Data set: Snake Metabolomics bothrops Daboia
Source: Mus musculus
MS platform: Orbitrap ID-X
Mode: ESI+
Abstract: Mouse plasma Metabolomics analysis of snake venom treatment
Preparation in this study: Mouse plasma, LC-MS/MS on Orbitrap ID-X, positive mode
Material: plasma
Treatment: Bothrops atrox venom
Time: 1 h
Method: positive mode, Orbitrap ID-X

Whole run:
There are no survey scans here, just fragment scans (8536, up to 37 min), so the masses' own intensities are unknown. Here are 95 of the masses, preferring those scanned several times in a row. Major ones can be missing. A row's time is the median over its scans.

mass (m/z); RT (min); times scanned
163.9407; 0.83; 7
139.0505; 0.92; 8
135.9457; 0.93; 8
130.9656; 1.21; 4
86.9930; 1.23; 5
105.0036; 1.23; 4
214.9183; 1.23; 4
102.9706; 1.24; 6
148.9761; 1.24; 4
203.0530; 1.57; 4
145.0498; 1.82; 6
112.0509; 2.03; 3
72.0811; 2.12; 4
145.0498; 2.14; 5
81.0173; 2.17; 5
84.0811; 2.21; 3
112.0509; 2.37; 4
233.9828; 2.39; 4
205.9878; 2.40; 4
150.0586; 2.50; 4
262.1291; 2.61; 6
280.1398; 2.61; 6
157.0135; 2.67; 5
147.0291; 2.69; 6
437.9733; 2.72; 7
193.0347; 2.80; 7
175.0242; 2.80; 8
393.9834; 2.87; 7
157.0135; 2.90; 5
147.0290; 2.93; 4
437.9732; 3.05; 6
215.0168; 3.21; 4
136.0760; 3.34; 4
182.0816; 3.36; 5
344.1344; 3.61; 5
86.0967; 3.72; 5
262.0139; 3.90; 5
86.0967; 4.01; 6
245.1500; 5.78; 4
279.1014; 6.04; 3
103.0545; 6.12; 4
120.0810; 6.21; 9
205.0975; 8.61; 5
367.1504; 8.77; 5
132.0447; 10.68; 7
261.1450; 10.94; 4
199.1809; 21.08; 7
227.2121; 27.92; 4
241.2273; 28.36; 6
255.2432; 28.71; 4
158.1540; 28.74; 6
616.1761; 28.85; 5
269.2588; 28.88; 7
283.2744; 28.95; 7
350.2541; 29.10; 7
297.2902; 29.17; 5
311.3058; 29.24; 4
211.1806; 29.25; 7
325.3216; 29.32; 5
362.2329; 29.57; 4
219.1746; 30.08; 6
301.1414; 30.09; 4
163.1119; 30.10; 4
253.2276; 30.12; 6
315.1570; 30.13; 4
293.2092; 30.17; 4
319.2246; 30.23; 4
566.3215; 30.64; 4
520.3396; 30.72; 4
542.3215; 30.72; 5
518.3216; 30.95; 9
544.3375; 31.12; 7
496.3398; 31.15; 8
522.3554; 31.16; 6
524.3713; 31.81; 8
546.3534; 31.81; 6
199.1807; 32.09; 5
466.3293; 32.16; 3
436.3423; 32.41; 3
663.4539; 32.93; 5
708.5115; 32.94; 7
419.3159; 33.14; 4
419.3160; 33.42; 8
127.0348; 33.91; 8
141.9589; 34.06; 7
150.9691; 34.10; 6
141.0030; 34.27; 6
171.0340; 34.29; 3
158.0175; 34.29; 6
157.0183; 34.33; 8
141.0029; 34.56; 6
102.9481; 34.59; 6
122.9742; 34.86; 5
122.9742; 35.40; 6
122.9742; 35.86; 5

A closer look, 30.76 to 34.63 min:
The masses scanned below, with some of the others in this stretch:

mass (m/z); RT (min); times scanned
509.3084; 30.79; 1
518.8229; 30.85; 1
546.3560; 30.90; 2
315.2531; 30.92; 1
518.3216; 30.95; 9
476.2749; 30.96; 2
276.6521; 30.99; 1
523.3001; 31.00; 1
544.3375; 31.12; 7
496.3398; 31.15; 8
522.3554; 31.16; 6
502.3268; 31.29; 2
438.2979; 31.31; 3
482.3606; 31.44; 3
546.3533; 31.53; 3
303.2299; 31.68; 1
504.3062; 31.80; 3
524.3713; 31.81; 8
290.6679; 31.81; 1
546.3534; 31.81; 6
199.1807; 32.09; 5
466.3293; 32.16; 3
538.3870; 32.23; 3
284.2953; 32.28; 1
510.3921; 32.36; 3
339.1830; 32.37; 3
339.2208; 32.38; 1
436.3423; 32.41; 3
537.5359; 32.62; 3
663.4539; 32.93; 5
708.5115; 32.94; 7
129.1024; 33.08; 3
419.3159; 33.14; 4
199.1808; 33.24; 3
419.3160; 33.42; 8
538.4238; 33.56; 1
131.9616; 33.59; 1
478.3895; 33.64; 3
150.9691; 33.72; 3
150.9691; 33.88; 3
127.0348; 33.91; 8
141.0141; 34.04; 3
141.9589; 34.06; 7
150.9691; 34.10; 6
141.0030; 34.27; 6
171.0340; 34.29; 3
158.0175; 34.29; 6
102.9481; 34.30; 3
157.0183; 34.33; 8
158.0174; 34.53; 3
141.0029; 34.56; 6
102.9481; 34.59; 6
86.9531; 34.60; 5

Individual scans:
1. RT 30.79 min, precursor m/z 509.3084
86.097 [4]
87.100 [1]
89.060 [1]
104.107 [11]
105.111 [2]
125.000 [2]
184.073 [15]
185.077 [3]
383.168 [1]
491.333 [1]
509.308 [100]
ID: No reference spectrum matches. Formula: undetermined.

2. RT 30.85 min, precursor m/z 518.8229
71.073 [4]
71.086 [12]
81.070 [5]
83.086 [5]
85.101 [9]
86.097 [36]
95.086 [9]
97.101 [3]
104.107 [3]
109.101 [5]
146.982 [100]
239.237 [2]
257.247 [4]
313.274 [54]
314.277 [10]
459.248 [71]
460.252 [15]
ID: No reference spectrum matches. Formula: undetermined.

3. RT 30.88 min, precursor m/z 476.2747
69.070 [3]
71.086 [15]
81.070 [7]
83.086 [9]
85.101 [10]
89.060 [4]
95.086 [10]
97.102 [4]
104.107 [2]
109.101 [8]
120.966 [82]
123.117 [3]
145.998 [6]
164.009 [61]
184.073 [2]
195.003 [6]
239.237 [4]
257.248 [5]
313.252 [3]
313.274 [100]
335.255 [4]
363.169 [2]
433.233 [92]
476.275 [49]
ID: C21H44NNaO7P+; most likely C21H44NO7P as [M+Na]+. No structure assigned.
Peak formulas, by exact mass: m/z 71.086 C5H11+ | m/z 81.070 C6H9+ | m/z 83.086 C6H11+ | m/z 85.101 C6H13+ | m/z 89.060 C4H9O2+ | m/z 95.086 C7H11+ | m/z 109.101 C8H13+ | m/z 145.998 C2H6NNaO3P+ | m/z 164.009 C2H8NNaO4P+ | m/z 195.003 C3H9NaO6P+ | m/z 257.248 C16H33O2+ | m/z 313.274 C19H37O3+ (C2H7NNaO4P lost) | m/z 433.233 C19H39NaO7P+ (C2H5N lost) | m/z 476.275 precursor

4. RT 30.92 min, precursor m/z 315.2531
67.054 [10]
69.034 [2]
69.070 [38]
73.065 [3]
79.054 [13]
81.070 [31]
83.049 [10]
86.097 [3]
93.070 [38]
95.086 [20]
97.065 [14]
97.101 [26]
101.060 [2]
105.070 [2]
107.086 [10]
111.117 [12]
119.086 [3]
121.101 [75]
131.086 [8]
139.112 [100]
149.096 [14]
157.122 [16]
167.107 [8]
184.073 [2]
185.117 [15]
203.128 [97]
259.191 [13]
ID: Dibutyl sebacate, C18H34O4, [M+H]+, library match (level 2). SMILES CCCCOC(=O)CCCCCCCCC(=O)OCCCC.
Peak formulas, by exact mass: m/z 67.054 C5H7+ | m/z 69.034 C4H5O+ | m/z 69.070 C5H9+ | m/z 73.065 C4H9O+ | m/z 79.054 C6H7+ | m/z 81.070 C6H9+ | m/z 83.049 C5H7O+ | m/z 93.070 C7H9+ | m/z 95.086 C7H11+ | m/z 97.065 C6H9O+ | m/z 97.101 C7H13+ | m/z 101.060 C5H9O2+ | m/z 105.070 C8H9+ | m/z 107.086 C8H11+ | m/z 111.117 C8H15+ | m/z 119.086 C9H11+ | m/z 121.101 C9H13+ | m/z 131.086 C10H11+ | m/z 139.112 C9H15O+ (C9H20O3 lost) | m/z 149.096 C10H13O+ | m/z 157.122 C9H17O2+ (C9H18O2 lost) | m/z 167.107 C10H15O2+ | m/z 185.117 C10H17O3+ (C8H18O lost) | m/z 203.128 C10H19O4+ (C8H16 lost) | m/z 259.191 C14H27O4+ (C4H8 lost)

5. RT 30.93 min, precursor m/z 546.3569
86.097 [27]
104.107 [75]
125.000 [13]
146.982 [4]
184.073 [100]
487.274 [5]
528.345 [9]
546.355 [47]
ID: Probably LPC 20:3, C28H52NO7P, as [M+H]+.
Peak formulas, by exact mass: m/z 86.097 C5H12N+ | m/z 104.107 C5H14NO+ | m/z 125.000 C2H6O4P+ | m/z 184.073 C5H15NO4P+ | m/z 528.345 C28H51NO6P+ (H2O lost) | m/z 546.355 precursor

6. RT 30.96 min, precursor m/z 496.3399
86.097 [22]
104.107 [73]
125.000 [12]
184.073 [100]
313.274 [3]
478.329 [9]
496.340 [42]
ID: LPC 16:0, C24H50NO7P, [M+H]+; lysophosphatidylcholine by its class-specific fragments.
Peak formulas, by exact mass: m/z 86.097 C5H12N+ | m/z 104.107 C5H14NO+ | m/z 125.000 C2H6O4P+ | m/z 184.073 C5H15NO4P+ | m/z 478.329 C24H49NO6P+ (H2O lost) | m/z 496.340 precursor

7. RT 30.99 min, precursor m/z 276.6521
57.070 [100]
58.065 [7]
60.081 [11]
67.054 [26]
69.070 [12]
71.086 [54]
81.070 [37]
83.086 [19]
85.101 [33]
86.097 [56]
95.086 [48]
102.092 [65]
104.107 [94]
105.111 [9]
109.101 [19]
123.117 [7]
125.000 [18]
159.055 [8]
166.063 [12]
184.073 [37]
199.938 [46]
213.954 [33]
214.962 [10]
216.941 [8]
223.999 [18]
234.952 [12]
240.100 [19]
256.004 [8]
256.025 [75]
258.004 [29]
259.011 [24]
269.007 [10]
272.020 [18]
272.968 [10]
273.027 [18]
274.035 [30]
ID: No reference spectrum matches. Formula: undetermined.

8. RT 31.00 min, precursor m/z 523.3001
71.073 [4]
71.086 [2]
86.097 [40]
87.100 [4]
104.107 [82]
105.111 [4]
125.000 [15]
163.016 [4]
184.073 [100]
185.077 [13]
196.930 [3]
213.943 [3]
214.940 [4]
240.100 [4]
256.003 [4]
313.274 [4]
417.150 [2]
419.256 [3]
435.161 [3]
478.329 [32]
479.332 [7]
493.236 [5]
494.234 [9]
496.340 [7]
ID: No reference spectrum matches. Formula: undetermined.

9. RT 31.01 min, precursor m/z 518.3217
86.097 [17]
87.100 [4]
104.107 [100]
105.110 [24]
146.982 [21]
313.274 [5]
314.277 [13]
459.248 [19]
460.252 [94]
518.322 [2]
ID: Lipid LPC 16:0 (C24H50NO7P, [M+Na]+); chains and positions are not fixed.
Peak formulas, by exact mass: m/z 86.097 C5H12N+ | m/z 104.107 C5H14NO+ | m/z 146.982 C2H5NaO4P+ | m/z 313.274 C19H37O3+ | m/z 459.248 C21H41NaO7P+ (C3H9N lost) | m/z 518.322 precursor

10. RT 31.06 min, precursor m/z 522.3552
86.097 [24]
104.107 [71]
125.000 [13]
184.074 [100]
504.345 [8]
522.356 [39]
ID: Level 3: LPC 18:1 | C26H52NO7P | [M+H]+.
Peak formulas, by exact mass: m/z 86.097 C5H12N+ | m/z 104.107 C5H14NO+ | m/z 125.000 C2H6O4P+ | m/z 184.074 C5H15NO4P+ | m/z 504.345 C26H51NO6P+ (H2O lost) | m/z 522.356 precursor

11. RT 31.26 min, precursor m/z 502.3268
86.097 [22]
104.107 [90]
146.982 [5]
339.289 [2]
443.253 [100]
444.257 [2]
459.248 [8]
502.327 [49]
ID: C24H50NNaO6P+; most likely C24H50NO6P as [M+Na]+. No structure assigned.
Peak formulas, by exact mass: m/z 86.097 C5H12N+ | m/z 104.107 C5H14NO+ | m/z 146.982 C2H5NaO4P+ | m/z 443.253 C21H41NaO6P+ (C3H9N lost) | m/z 502.327 precursor

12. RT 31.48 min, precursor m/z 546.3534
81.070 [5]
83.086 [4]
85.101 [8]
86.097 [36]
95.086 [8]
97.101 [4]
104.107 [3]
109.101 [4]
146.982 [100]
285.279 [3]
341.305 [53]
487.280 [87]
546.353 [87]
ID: C26H54NNaO7P+; most likely C26H54NO7P as [M+Na]+. No structure assigned. Class: Glycerophospholipids.
Peak formulas, by exact mass: m/z 81.070 C6H9+ | m/z 85.101 C6H13+ | m/z 86.097 C5H12N+ | m/z 95.086 C7H11+ | m/z 109.101 C8H13+ | m/z 146.982 C2H5NaO4P+ | m/z 341.305 C21H41O3+ | m/z 487.280 C23H45NaO7P+ (C3H9N lost) | m/z 546.353 precursor

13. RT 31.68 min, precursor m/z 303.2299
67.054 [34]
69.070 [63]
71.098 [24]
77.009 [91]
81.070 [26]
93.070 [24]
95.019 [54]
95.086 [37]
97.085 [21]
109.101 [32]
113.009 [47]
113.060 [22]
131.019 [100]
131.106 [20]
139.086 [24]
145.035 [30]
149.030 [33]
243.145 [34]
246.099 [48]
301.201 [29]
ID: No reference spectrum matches. Formula: undetermined.

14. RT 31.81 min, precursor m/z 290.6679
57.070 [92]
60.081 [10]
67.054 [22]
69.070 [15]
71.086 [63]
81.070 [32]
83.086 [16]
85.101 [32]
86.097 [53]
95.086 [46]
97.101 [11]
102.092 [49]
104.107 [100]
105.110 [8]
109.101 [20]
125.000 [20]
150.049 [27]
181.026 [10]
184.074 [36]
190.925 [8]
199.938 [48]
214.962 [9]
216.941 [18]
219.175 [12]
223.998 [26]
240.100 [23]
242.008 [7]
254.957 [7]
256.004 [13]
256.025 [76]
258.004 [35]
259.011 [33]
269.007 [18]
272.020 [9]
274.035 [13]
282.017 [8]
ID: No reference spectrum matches. Formula: undetermined.

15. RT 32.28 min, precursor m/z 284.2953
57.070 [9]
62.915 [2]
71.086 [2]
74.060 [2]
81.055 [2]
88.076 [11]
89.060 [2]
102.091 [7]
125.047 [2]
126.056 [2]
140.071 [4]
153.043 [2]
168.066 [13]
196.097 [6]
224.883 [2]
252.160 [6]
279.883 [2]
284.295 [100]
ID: C18H38NO+; most likely C18H37NO as [M+H]+. No structure assigned.

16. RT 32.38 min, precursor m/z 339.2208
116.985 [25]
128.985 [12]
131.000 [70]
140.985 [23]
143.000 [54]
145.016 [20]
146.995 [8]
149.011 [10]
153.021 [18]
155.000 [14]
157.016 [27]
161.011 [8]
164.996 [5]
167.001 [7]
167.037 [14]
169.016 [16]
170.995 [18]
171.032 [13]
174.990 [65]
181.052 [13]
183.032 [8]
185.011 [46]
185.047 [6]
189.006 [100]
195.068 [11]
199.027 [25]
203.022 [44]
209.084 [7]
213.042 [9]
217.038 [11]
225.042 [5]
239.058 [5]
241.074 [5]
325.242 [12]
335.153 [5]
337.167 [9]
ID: Probably not a sample metabolite as such: calcium adduct ion, CaC16H33N3O2+.

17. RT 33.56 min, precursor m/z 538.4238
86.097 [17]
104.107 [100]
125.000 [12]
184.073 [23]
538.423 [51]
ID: C28H61NO6P+; most likely C28H60NO6P as [M+H]+. No structure assigned. Class: Glycerophospholipids.
Peak formulas, by exact mass: m/z 86.097 C5H12N+ | m/z 104.107 C5H14NO+ | m/z 125.000 C2H6O4P+ | m/z 184.073 C5H15NO4P+ | m/z 538.423 precursor

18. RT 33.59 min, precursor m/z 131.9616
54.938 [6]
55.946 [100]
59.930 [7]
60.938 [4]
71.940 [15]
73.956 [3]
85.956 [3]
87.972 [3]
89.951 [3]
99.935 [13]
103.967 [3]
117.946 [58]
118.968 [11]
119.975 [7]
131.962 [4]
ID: Reads as inorganic or metal-containing ion.

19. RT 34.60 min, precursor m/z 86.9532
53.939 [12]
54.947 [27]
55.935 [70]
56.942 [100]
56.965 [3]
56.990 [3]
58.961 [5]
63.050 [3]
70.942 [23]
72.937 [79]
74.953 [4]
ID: Reads as inorganic or metal-containing ion.

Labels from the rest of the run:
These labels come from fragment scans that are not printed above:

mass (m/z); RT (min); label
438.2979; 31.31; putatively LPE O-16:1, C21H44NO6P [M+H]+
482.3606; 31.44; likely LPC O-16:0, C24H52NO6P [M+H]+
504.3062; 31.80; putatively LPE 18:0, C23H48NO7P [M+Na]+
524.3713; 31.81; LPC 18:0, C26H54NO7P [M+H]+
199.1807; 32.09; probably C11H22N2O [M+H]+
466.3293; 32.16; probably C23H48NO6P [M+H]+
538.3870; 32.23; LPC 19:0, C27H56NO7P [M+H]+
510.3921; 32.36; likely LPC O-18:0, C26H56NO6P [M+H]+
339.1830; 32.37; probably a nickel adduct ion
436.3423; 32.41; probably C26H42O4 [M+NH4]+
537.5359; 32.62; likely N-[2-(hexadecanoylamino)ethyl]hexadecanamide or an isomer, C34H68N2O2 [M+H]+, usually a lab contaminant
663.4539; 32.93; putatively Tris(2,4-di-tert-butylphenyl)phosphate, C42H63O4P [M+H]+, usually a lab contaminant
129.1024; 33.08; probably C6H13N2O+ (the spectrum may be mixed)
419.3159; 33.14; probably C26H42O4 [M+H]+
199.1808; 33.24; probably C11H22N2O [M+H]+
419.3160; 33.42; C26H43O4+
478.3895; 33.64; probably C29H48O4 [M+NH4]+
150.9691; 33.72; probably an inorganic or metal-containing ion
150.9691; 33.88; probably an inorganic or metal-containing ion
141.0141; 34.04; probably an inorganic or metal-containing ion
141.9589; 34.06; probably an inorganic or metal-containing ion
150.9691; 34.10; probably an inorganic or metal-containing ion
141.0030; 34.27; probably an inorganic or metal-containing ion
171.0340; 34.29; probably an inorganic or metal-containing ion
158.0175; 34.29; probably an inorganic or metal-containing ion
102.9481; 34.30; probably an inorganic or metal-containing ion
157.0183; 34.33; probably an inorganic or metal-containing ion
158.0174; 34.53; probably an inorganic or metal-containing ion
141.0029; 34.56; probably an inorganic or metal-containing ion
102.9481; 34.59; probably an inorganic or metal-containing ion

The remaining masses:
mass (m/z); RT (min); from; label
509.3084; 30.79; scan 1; no label
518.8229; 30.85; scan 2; no label
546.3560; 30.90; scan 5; likely LPC 20:3, C28H52NO7P [M+H]+
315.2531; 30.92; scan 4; putatively Dibutyl sebacate, C18H34O4 [M+H]+, usually a lab contaminant
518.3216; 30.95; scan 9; LPC 16:0, C24H50NO7P [M+Na]+
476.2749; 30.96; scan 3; probably C21H44NO7P [M+Na]+
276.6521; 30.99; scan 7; no label
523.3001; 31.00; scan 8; no label
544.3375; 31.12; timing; probably [M+Na]+ of the molecule that gives 522.3554 (LPC 18:1)
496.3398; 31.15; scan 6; LPC 16:0, C24H50NO7P [M+H]+
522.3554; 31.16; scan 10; LPC 18:1, C26H52NO7P [M+H]+
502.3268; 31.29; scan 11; probably C24H50NO6P [M+Na]+
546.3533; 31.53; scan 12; probably C26H54NO7P [M+Na]+
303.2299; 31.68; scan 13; no label
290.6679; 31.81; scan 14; no label
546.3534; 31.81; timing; probably [M+Na]+ of the molecule that gives 524.3713 (LPC 18:0)
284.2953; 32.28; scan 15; probably C18H37NO [M+H]+
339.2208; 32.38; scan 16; probably a calcium adduct ion
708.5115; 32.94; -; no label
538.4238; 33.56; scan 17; probably C28H60NO6P [M+H]+
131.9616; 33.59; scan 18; probably an inorganic or metal-containing ion
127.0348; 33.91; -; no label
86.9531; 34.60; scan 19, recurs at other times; probably an inorganic or metal-containing ion (perhaps background, or a peak's tail)

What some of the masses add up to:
- At 31.16 min, 2 masses probably come from one molecule, LPC 18:1 (C26H52NO7P): 522.3554 [M+H]+ and 544.3375 [M+Na]+.
- At 31.81 min, 2 masses probably come from one molecule, LPC 18:0 (C26H54NO7P): 524.3713 [M+H]+ and 546.3534 [M+Na]+.